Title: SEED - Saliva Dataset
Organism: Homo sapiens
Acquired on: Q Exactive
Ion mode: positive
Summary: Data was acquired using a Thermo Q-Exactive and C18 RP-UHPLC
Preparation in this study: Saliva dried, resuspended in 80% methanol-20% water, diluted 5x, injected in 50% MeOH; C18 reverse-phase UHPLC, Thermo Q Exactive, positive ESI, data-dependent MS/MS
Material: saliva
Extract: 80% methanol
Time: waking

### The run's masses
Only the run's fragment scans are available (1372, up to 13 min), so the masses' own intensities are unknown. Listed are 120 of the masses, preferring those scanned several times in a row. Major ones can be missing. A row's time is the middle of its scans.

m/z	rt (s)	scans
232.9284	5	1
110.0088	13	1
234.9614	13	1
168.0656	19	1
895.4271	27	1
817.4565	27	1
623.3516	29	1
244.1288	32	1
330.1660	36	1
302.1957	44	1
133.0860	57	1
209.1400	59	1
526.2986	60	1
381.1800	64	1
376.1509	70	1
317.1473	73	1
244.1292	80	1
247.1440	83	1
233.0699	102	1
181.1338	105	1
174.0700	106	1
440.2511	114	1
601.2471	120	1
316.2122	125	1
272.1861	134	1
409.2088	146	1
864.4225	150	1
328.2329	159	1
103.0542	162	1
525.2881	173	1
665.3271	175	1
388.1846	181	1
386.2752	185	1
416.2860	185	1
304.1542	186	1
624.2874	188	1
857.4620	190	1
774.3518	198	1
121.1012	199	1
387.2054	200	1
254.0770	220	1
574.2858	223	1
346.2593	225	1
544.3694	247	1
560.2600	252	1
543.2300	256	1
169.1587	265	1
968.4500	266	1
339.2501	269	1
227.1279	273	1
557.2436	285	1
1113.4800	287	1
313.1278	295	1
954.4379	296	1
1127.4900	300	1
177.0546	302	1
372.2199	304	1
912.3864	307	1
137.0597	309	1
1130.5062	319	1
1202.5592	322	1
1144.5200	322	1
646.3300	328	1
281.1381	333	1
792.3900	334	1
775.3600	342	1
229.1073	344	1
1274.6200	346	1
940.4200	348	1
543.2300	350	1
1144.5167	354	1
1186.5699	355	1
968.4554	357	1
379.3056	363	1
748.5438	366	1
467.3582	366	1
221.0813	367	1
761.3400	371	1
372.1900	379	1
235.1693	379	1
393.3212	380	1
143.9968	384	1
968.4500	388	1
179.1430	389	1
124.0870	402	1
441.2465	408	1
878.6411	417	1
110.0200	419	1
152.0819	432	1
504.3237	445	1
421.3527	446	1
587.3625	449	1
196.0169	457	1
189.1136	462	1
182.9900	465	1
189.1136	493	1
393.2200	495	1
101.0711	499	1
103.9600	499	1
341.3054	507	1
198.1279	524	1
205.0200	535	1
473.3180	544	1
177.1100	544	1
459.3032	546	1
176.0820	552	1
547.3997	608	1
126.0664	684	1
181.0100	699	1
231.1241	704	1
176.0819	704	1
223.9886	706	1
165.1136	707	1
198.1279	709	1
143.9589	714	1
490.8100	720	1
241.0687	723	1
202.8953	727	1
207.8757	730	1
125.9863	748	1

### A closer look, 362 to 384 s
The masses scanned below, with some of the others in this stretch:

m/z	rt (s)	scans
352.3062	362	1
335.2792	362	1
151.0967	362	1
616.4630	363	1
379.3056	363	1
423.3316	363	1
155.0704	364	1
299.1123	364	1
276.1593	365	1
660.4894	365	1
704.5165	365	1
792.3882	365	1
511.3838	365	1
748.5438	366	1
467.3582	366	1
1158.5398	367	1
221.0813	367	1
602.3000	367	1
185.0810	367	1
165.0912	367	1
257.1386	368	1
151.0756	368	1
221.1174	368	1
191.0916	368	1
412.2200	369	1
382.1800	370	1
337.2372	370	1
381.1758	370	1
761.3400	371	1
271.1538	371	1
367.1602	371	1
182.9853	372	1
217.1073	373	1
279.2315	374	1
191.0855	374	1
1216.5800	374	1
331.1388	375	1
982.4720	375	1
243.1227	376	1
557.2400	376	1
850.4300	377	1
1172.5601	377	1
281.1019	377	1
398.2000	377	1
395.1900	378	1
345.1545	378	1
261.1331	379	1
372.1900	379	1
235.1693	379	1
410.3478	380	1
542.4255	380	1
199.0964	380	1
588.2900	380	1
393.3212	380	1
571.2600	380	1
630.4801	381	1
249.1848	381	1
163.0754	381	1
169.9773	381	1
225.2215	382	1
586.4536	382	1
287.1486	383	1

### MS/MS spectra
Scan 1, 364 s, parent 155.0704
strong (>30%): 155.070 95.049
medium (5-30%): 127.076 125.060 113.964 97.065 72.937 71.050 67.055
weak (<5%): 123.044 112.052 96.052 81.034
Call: Ion formula C8H11O3+; adduct and structure open.
Annotated peaks: 67.055 C5H7+ loss of C3H4O3; 71.050 C4H7O+ loss of C4H4O2; 81.034 C5H5O+ loss of C3H6O2; 95.049 C6H7O+ loss of C2H4O2; 97.065 C6H9O+ loss of C2H2O2; 123.044 C7H7O2+ loss of CH4O; 125.060 C7H9O2+ loss of CH2O; 127.076 C7H11O2+ loss of CO; 155.070 C8H11O3+ precursor

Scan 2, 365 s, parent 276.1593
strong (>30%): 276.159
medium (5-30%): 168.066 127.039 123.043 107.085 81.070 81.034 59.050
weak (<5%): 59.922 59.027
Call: Ion formula C16H22NO3+; adduct and structure open.
Annotated peaks: 59.050 C3H7O+; 81.034 C5H5O+; 81.070 C6H9+; 107.085 C8H11+; 123.043 C7H7O2+; 127.039 C6H7O3+; 168.066 C8H10NO3+; 276.159 C16H22NO3+ precursor

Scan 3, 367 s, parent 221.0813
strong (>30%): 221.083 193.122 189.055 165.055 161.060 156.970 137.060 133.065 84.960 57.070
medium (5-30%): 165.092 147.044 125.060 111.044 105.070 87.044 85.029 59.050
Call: Ion formula C12H13O4+; adduct and structure open.
Annotated peaks: 57.070 C4H9+; 59.050 C3H7O+; 85.029 C4H5O2+; 87.044 C4H7O2+; 105.070 C8H9+; 111.044 C6H7O2+; 125.060 C7H9O2+ loss of C5H4O2; 133.065 C9H9O+ loss of C3H4O3; 137.060 C8H9O2+ loss of C4H4O2; 147.044 C9H7O2+ loss of C3H6O2; 161.060 C10H9O2+ loss of C2H4O2; 165.055 C9H9O3+ loss of C3H4O; 165.092 C10H13O2+ loss of C2O2; 189.055 C11H9O3+ loss of CH4O; 221.083 C12H13O4+ precursor

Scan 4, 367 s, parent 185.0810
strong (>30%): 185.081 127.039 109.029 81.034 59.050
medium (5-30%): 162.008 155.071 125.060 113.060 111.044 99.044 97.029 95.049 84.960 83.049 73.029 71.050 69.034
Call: Ion formula C9H13O4+; adduct and structure open.
Annotated peaks: 59.050 C3H7O+; 69.034 C4H5O+; 71.050 C4H7O+; 73.029 C3H5O2+; 81.034 C5H5O+; 83.049 C5H7O+; 95.049 C6H7O+ loss of C3H6O3; 97.029 C5H5O2+ loss of C4H8O2; 99.044 C5H7O2+ loss of C4H6O2; 109.029 C6H5O2+ loss of C3H8O2; 111.044 C6H7O2+ loss of C3H6O2; 113.060 C6H9O2+ loss of C3H4O2; 125.060 C7H9O2+ loss of C2H4O2; 127.039 C6H7O3+ loss of C3H6O; 155.071 C8H11O3+ loss of CH2O; 185.081 C9H13O4+ precursor

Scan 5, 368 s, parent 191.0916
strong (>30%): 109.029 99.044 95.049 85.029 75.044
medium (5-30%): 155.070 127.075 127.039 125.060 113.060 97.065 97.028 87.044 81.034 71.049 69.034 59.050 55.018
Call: Ion formula C8H15O5+; adduct and structure open.
Annotated peaks: 55.018 C3H3O+; 59.050 C3H7O+; 69.034 C4H5O+; 71.049 C4H7O+; 75.044 C3H7O2+; 81.034 C5H5O+; 85.029 C4H5O2+; 87.044 C4H7O2+; 95.049 C6H7O+; 97.028 C5H5O2+; 97.065 C6H9O+ loss of C2H6O4; 99.044 C5H7O2+ loss of C3H8O3; 109.029 C6H5O2+; 113.060 C6H9O2+ loss of C2H6O3; 125.060 C7H9O2+; 127.039 C6H7O3+; 127.075 C7H11O2+ loss of CH2O2 + H2O; 155.070 C8H11O3+ loss of 2 H2O
Chance of each structure: 2,3-dimethoxy-6,8-dioxabicyclo[3.2.1]octan-4-ol, COC1C2COC(O2)C(O)C1OC as [M+H]+ 10%; COCC1OC(O)C(OC)C(O)C1O as [M+H-H2O]+ 9%; not listed 81%

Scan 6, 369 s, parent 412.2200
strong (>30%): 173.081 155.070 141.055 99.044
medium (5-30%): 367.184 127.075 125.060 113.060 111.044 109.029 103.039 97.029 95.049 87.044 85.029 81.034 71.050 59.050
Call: Ion formula C17H34NO10+; adduct and structure open.
Annotated peaks: 59.050 C3H7O+; 71.050 C4H7O+; 81.034 C5H5O+; 85.029 C4H5O2+; 87.044 C4H7O2+; 95.049 C6H7O+; 97.029 C5H5O2+; 99.044 C5H7O2+; 103.039 C4H7O3+; 109.029 C6H5O2+; 111.044 C6H7O2+; 113.060 C6H9O2+; 125.060 C7H9O2+; 127.075 C7H11O2+; 141.055 C7H9O3+; 155.070 C8H11O3+; 173.081 C8H13O4+

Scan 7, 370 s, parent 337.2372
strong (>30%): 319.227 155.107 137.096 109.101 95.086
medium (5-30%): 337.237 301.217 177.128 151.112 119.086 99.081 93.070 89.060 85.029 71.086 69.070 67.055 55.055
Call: Ion C20H33O4+, likely [M+H]+ of C20H32O4; structure open.
Annotated peaks: 55.055 C4H7+; 67.055 C5H7+; 69.070 C5H9+; 71.086 C5H11+; 85.029 C4H5O2+; 93.070 C7H9+; 95.086 C7H11+; 99.081 C6H11O+; 109.101 C8H13+; 119.086 C9H11+; 137.096 C9H13O+; 151.112 C10H15O+; 155.107 C9H15O2+; 177.128 C12H17O+; 301.217 C20H29O2+ loss of 2 H2O; 319.227 C20H31O3+ loss of H2O; 337.237 C20H33O4+ precursor

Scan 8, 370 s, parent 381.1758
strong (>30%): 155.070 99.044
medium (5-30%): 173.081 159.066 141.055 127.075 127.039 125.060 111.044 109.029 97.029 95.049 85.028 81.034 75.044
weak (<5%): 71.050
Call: Ion formula C16H29O10+; adduct and structure open.
Annotated peaks: 75.044 C3H7O2+; 81.034 C5H5O+; 85.028 C4H5O2+; 95.049 C6H7O+; 97.029 C5H5O2+; 99.044 C5H7O2+; 109.029 C6H5O2+; 111.044 C6H7O2+; 125.060 C7H9O2+; 127.039 C6H7O3+; 127.075 C7H11O2+; 141.055 C7H9O3+; 155.070 C8H11O3+; 159.066 C7H11O4+; 173.081 C8H13O4+

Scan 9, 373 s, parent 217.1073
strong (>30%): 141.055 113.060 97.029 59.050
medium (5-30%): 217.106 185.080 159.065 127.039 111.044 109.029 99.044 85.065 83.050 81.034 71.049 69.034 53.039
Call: Ion formula C10H17O5+; adduct and structure open.
Annotated peaks: 53.039 C4H5+; 59.050 C3H7O+; 69.034 C4H5O+; 71.049 C4H7O+; 81.034 C5H5O+; 83.050 C5H7O+; 85.065 C5H9O+; 97.029 C5H5O2+; 99.044 C5H7O2+; 109.029 C6H5O2+; 111.044 C6H7O2+; 113.060 C6H9O2+; 127.039 C6H7O3+ loss of C4H10O2; 141.055 C7H9O3+ loss of C3H8O2; 159.065 C7H11O4+ loss of C3H6O; 185.080 C9H13O4+ loss of CH4O; 217.106 C10H17O5+ precursor

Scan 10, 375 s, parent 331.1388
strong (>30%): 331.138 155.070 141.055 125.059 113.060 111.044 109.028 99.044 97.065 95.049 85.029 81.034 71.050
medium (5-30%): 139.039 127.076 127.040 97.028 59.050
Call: Ion formula probably C15H23O8+.
Annotated peaks: 59.050 C3H7O+; 71.050 C4H7O+; 81.034 C5H5O+; 85.029 C4H5O2+; 95.049 C6H7O+; 97.028 C5H5O2+; 97.065 C6H9O+; 99.044 C5H7O2+; 109.028 C6H5O2+; 111.044 C6H7O2+; 113.060 C6H9O2+; 125.059 C7H9O2+; 127.040 C6H7O3+; 127.076 C7H11O2+; 139.039 C7H7O3+; 141.055 C7H9O3+; 155.070 C8H11O3+; 331.138 C15H23O8+ precursor

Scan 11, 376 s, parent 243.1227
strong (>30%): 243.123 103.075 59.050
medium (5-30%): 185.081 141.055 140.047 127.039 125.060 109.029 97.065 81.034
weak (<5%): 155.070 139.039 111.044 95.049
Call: Ion formula C12H19O5+; adduct and structure open.
Annotated peaks: 59.050 C3H7O+; 81.034 C5H5O+; 97.065 C6H9O+; 103.075 C5H11O2+; 109.029 C6H5O2+; 125.060 C7H9O2+; 127.039 C6H7O3+; 139.039 C7H7O3+; 141.055 C7H9O3+; 185.081 C9H13O4+ loss of C3H6O; 243.123 C12H19O5+ precursor

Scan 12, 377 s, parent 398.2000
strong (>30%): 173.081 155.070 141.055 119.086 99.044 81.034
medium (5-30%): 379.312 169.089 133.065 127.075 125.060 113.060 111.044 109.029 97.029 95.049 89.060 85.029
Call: Ion formula probably C16H32NO10+. Another ion of the same compound would help confirm this.
Annotated peaks: 81.034 C5H5O+; 85.029 C4H5O2+; 89.060 C4H9O2+; 95.049 C6H7O+; 97.029 C5H5O2+; 99.044 C5H7O2+; 109.029 C6H5O2+; 111.044 C6H7O2+; 113.060 C6H9O2+; 119.086 C9H11+; 125.060 C7H9O2+; 127.075 C7H11O2+; 133.065 C9H9O+; 141.055 C7H9O3+; 155.070 C8H11O3+; 173.081 C8H13O4+

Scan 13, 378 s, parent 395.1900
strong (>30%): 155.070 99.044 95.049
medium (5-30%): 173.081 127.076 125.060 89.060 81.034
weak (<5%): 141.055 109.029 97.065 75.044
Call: Ion C17H31O10+, likely [M+H]+ of C17H30O10; structure open.
Annotated peaks: 75.044 C3H7O2+; 81.034 C5H5O+; 89.060 C4H9O2+; 95.049 C6H7O+; 99.044 C5H7O2+; 125.060 C7H9O2+; 127.076 C7H11O2+; 155.070 C8H11O3+; 173.081 C8H13O4+
Chance of each structure for C17H30O10 [M+H]+: COCC1OC(OC2C3COC(O3)C(OC)C2OC)C(OC)C(OC)C1O (in silico) 10%; COCC1OC(OC2C3COC(O3)C(O)C2OC)C(OC)C(OC)C1OC (in silico) 3%; COCC1OC(OC2C=C(OC)C(O)OC2CO)C(OC)C(OC)C1OC 3%; COCC1OC(OC2C3COC(O3)C(OC)C2OC)C(O)C(OC)C1OC (in silico) 3%; not listed 81%

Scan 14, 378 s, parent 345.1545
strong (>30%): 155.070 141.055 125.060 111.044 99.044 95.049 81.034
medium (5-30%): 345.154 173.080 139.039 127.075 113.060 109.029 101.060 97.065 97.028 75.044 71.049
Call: Ion formula C16H25O8+; adduct and structure open.
Annotated peaks: 71.049 C4H7O+; 75.044 C3H7O2+; 81.034 C5H5O+; 95.049 C6H7O+; 97.028 C5H5O2+; 97.065 C6H9O+; 99.044 C5H7O2+; 101.060 C5H9O2+; 109.029 C6H5O2+; 111.044 C6H7O2+; 113.060 C6H9O2+; 125.060 C7H9O2+; 127.075 C7H11O2+; 139.039 C7H7O3+; 141.055 C7H9O3+; 155.070 C8H11O3+; 173.080 C8H13O4+; 345.154 C16H25O8+ precursor

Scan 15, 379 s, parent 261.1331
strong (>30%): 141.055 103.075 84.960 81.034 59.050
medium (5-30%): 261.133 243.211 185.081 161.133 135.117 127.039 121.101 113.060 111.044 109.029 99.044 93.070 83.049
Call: Ion formula probably C12H21O6+.
Annotated peaks: 59.050 C3H7O+; 81.034 C5H5O+; 83.049 C5H7O+; 93.070 C7H9+; 99.044 C5H7O2+; 103.075 C5H11O2+; 109.029 C6H5O2+; 111.044 C6H7O2+; 113.060 C6H9O2+; 121.101 C9H13+; 127.039 C6H7O3+; 135.117 C10H15+; 141.055 C7H9O3+; 185.081 C9H13O4+ loss of C3H8O2; 261.133 C12H21O6+ precursor

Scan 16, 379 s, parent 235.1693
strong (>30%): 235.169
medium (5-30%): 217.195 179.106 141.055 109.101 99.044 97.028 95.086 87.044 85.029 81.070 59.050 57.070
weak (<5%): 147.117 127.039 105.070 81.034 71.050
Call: [M+H]+ of C15H22O2, probably 3,5-Ditert-butyl-4-hydroxybenzaldehyde, CC(C)(C)c1cc(C=O)cc(C(C)(C)C)c1O.
Annotated peaks: 57.070 C4H9+; 59.050 C3H7O+; 71.050 C4H7O+; 81.034 C5H5O+; 81.070 C6H9+; 85.029 C4H5O2+; 87.044 C4H7O2+; 95.086 C7H11+; 97.028 C5H5O2+; 99.044 C5H7O2+; 105.070 C8H9+; 109.101 C8H13+; 147.117 C11H15+ loss of C4H8O2; 179.106 C11H15O2+ loss of C4H8; 235.169 C15H23O2+ precursor
Chance of each structure for C15H22O2 [M+H]+: 3,5-Ditert-butyl-4-hydroxybenzaldehyde, CC(C)(C)c1cc(C=O)cc(C(C)(C)C)c1O 73%; 3,5-Di-tert-butylsalicylaldehyde, CC(C)(C)c1cc(C=O)c(O)c(C(C)(C)C)c1 12%; not listed 15%

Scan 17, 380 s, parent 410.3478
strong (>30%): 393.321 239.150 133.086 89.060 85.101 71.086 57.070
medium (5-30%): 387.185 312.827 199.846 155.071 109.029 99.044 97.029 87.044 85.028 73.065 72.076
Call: [M+NH4]+ of C21H44O6; a weak lead is 2-[2-[2-[2-(2-undecoxyethoxy)ethoxy]ethoxy]ethoxy]ethanol, CCCCCCCCCCCOCCOCCOCCOCCOCCO or something close to it.
Annotated peaks: 57.070 C4H9+; 71.086 C5H11+; 73.065 C4H9O+; 85.028 C4H5O2+; 85.101 C6H13+; 87.044 C4H7O2+; 97.029 C5H5O2+; 99.044 C5H7O2+; 109.029 C6H5O2+; 155.071 C8H11O3+; 239.150 C10H23O6+; 393.321 C21H45O6+ loss of NH3

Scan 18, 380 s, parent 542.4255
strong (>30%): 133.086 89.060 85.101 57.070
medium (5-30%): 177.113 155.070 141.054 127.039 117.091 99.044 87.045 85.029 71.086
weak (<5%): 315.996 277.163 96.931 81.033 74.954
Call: [M+NH4]+ of C27H56O9; a weak lead is CCCCCCCCCCCOCCOCCOCCOCCOCCOCCOCCOCCO or something close to it.
Annotated peaks: 57.070 C4H9+; 71.086 C5H11+; 81.033 C5H5O+; 85.029 C4H5O2+; 85.101 C6H13+; 87.045 C4H7O2+; 89.060 C4H9O2+; 99.044 C5H7O2+; 117.091 C6H13O2+; 127.039 C6H7O3+; 133.086 C6H13O3+; 141.054 C7H9O3+; 155.070 C8H11O3+; 177.113 C8H17O4+

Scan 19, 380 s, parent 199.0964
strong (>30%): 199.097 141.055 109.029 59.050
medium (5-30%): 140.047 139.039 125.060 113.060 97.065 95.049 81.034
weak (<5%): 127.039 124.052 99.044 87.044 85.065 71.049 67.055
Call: Ion formula C10H15O4+; adduct and structure open.
Annotated peaks: 59.050 C3H7O+; 71.049 C4H7O+; 81.034 C5H5O+; 95.049 C6H7O+; 97.065 C6H9O+; 109.029 C6H5O2+ loss of C4H10O2; 113.060 C6H9O2+ loss of C4H6O2; 125.060 C7H9O2+ loss of C3H6O2; 139.039 C7H7O3+ loss of C3H8O; 140.047 C7H8O3+•; 141.055 C7H9O3+ loss of C3H6O; 199.097 C10H15O4+ precursor

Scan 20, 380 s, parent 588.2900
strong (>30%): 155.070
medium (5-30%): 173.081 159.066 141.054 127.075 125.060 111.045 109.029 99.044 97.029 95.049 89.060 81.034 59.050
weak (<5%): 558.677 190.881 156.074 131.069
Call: Ion formula probably C24H46NO15+.
Annotated peaks: 59.050 C3H7O+; 81.034 C5H5O+; 89.060 C4H9O2+; 95.049 C6H7O+; 97.029 C5H5O2+; 99.044 C5H7O2+; 109.029 C6H5O2+; 111.045 C6H7O2+; 125.060 C7H9O2+; 127.075 C7H11O2+; 141.054 C7H9O3+; 155.070 C8H11O3+; 159.066 C7H11O4+; 173.081 C8H13O4+

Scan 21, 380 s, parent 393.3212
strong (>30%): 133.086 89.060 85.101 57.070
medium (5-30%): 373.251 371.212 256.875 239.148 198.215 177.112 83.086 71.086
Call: Appears at about the same time as scan 17, and the two masses fit one molecule, C21H44O6, as [M+NH4]+ there and [M+H]+ here. So this ion is probably C21H45O6+.
Annotated peaks: 57.070 C4H9+; 71.086 C5H11+; 83.086 C6H11+; 85.101 C6H13+; 239.148 C10H23O6+

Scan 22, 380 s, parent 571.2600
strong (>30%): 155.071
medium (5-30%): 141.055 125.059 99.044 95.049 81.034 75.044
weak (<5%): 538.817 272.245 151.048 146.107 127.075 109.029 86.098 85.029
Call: Ion C24H43O15+, likely [M+H]+ of C24H42O15; structure open.
Annotated peaks: 75.044 C3H7O2+; 81.034 C5H5O+; 85.029 C4H5O2+; 95.049 C6H7O+; 99.044 C5H7O2+; 109.029 C6H5O2+; 125.059 C7H9O2+; 127.075 C7H11O2+; 141.055 C7H9O3+; 155.071 C8H11O3+
Chance of each structure for C24H44O16 [M+H-H2O]+: COCC1OC(OC2C(COC)OC(OC3C(COC)OC(O)C(OC)C3O)C(OC)C2O)C(OC)C(O)C1O 14%; COCC1OC(OC2C(COC)OC(OC3C(COC)OC(O)C(O)C3OC)C(O)C2OC)C(O)C(OC)C1O 6%; COC1C(O)OC(CO)C(OC2OC(CO)C(OC3OC(CO)C(O)C(OC)C3OC)C(OC)C2OC)C1OC 4%; not listed 76%

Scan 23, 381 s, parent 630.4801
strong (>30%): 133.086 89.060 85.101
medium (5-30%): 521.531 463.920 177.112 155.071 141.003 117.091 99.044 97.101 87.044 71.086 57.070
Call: [M+NH4]+ of C31H64O11; a weak lead is CCCCCCCCCCCOCCOCCOCCOCCOCCOCCOCCOCCOCCOCCO or something close to it.
Annotated peaks: 57.070 C4H9+; 71.086 C5H11+; 85.101 C6H13+; 87.044 C4H7O2+; 89.060 C4H9O2+; 97.101 C7H13+; 99.044 C5H7O2+; 117.091 C6H13O2+; 133.086 C6H13O3+; 155.071 C8H11O3+; 177.112 C8H17O4+

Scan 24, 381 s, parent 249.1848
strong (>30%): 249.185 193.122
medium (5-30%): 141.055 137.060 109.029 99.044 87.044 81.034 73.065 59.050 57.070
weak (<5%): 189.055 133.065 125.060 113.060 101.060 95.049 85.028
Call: [M+H]+ of C16H24O2; a weak lead is 3',5'-Bis(tert-butyl)-4'-hydroxyacetophenone, CC(=O)c1cc(C(C)(C)C)c(O)c(C(C)(C)C)c1 or something close to it.
Annotated peaks: 57.070 C4H9+; 59.050 C3H7O+; 73.065 C4H9O+; 81.034 C5H5O+; 85.028 C4H5O2+; 87.044 C4H7O2+; 95.049 C6H7O+; 99.044 C5H7O2+; 101.060 C5H9O2+; 109.029 C6H5O2+; 113.060 C6H9O2+; 125.060 C7H9O2+; 133.065 C9H9O+; 137.060 C8H9O2+; 193.122 C12H17O2+ loss of C4H8; 249.185 C16H25O2+ precursor
Chance of each structure for C16H24O2 [M+H]+: 3',5'-Bis(tert-butyl)-4'-hydroxyacetophenone, CC(=O)c1cc(C(C)(C)C)c(O)c(C(C)(C)C)c1 41%; not listed 59%

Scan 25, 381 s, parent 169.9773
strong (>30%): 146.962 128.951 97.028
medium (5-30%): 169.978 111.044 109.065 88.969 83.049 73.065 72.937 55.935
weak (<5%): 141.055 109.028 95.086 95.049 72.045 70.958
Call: Reads as iron adduct ion (FeC4H6N2O2+).

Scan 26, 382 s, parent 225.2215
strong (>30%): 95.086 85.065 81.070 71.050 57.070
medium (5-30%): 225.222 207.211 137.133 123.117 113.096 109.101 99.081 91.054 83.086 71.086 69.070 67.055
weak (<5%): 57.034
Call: Ion formula C15H29O+; adduct and structure open.
Annotated peaks: 57.034 C3H5O+; 57.070 C4H9+; 67.055 C5H7+; 69.070 C5H9+; 71.050 C4H7O+; 71.086 C5H11+; 81.070 C6H9+; 83.086 C6H11+; 85.065 C5H9O+; 95.086 C7H11+; 99.081 C6H11O+; 109.101 C8H13+; 113.096 C7H13O+; 123.117 C9H15+; 137.133 C10H17+ loss of C5H12O; 207.211 C15H27+ loss of H2O; 225.222 C15H29O+ precursor

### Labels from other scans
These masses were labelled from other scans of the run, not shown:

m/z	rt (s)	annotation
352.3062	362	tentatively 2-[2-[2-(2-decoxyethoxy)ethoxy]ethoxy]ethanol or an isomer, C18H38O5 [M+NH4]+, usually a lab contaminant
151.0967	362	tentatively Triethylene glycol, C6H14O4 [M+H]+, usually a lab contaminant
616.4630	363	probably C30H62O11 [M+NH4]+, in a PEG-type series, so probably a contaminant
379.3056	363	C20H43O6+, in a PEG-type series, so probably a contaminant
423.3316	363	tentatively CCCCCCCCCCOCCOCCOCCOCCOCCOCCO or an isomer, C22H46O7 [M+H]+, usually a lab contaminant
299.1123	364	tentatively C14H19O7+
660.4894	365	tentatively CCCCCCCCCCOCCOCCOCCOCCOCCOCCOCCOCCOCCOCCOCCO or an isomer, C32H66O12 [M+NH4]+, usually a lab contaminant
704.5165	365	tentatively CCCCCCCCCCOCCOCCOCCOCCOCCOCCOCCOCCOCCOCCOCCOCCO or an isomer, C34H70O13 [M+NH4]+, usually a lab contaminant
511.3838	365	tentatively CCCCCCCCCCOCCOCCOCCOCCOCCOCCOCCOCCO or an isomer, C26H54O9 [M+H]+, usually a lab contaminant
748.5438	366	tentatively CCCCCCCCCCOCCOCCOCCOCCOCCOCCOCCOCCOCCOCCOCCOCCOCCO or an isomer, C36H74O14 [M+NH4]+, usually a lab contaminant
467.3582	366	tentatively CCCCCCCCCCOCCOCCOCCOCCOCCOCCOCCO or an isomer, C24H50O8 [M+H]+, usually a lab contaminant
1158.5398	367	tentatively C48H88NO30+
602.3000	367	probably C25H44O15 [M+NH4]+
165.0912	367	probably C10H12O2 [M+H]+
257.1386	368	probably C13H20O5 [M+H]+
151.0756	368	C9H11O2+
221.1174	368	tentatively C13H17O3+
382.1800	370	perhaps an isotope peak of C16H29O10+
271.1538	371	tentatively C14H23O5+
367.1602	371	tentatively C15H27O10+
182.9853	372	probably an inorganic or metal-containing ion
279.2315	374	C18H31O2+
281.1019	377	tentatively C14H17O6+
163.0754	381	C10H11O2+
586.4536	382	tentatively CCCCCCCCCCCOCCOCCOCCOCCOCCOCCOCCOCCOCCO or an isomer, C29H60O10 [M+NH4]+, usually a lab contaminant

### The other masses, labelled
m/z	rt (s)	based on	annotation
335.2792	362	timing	probably [M+H]+ of the molecule that gives 352.3062 (C18H38O5), usually a lab contaminant
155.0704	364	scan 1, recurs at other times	C8H11O3+ (perhaps background, or a peak's tail)
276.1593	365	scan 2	C16H22NO3+
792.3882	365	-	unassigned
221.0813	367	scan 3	C12H13O4+
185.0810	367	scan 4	C9H13O4+
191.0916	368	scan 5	C8H15O5+
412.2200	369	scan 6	C17H34NO10+
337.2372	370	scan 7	probably C20H32O4 [M+H]+
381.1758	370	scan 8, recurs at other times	C16H29O10+ (perhaps background, or a peak's tail)
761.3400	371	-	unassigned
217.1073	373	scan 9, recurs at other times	C10H17O5+ (perhaps background, or a peak's tail)
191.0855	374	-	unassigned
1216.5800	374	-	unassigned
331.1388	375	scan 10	tentatively C15H23O8+
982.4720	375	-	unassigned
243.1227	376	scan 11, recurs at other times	C12H19O5+ (perhaps background, or a peak's tail)
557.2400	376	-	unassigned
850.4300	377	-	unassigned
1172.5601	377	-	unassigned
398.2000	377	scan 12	tentatively C16H32NO10+
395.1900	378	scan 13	probably C17H30O10 [M+H]+
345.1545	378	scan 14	C16H25O8+
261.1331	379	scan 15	tentatively C12H21O6+
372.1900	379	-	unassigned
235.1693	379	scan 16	likely 3,5-Ditert-butyl-4-hydroxybenzaldehyde, C15H22O2 [M+H]+, usually a lab contaminant
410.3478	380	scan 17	tentatively 2-[2-[2-[2-(2-undecoxyethoxy)ethoxy]ethoxy]ethoxy]ethanol or an isomer, C21H44O6 [M+NH4]+, usually a lab contaminant
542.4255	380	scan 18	tentatively CCCCCCCCCCCOCCOCCOCCOCCOCCOCCOCCOCCO or an isomer, C27H56O9 [M+NH4]+, usually a lab contaminant
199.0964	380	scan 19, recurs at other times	C10H15O4+ (perhaps background, or a peak's tail)
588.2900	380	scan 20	tentatively C24H46NO15+
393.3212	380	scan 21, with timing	probably [M+H]+ of the molecule that gives 410.3478 (C21H44O6), usually a lab contaminant
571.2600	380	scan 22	probably C24H42O15 [M+H]+
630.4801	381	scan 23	tentatively CCCCCCCCCCCOCCOCCOCCOCCOCCOCCOCCOCCOCCOCCO or an isomer, C31H64O11 [M+NH4]+, usually a lab contaminant
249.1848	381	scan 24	tentatively 3',5'-Bis(tert-butyl)-4'-hydroxyacetophenone or an isomer, C16H24O2 [M+H]+, usually a lab contaminant
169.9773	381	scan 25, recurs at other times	probably an iron adduct ion (perhaps background, or a peak's tail)
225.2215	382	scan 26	C15H29O+
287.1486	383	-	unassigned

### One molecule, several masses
- At 362 s, 2 masses probably come from one molecule, tentatively 2-[2-[2-(2-decoxyethoxy)ethoxy]ethoxy]ethanol or an isomer (C18H38O5), usually a lab contaminant: 352.3062 [M+NH4]+ and 335.2792 [M+H]+.
- At 380 s, 2 masses probably come from one molecule, tentatively 2-[2-[2-[2-(2-undecoxyethoxy)ethoxy]ethoxy]ethoxy]ethanol or an isomer (C21H44O6), usually a lab contaminant: 410.3478 [M+NH4]+ and 393.3212 [M+H]+.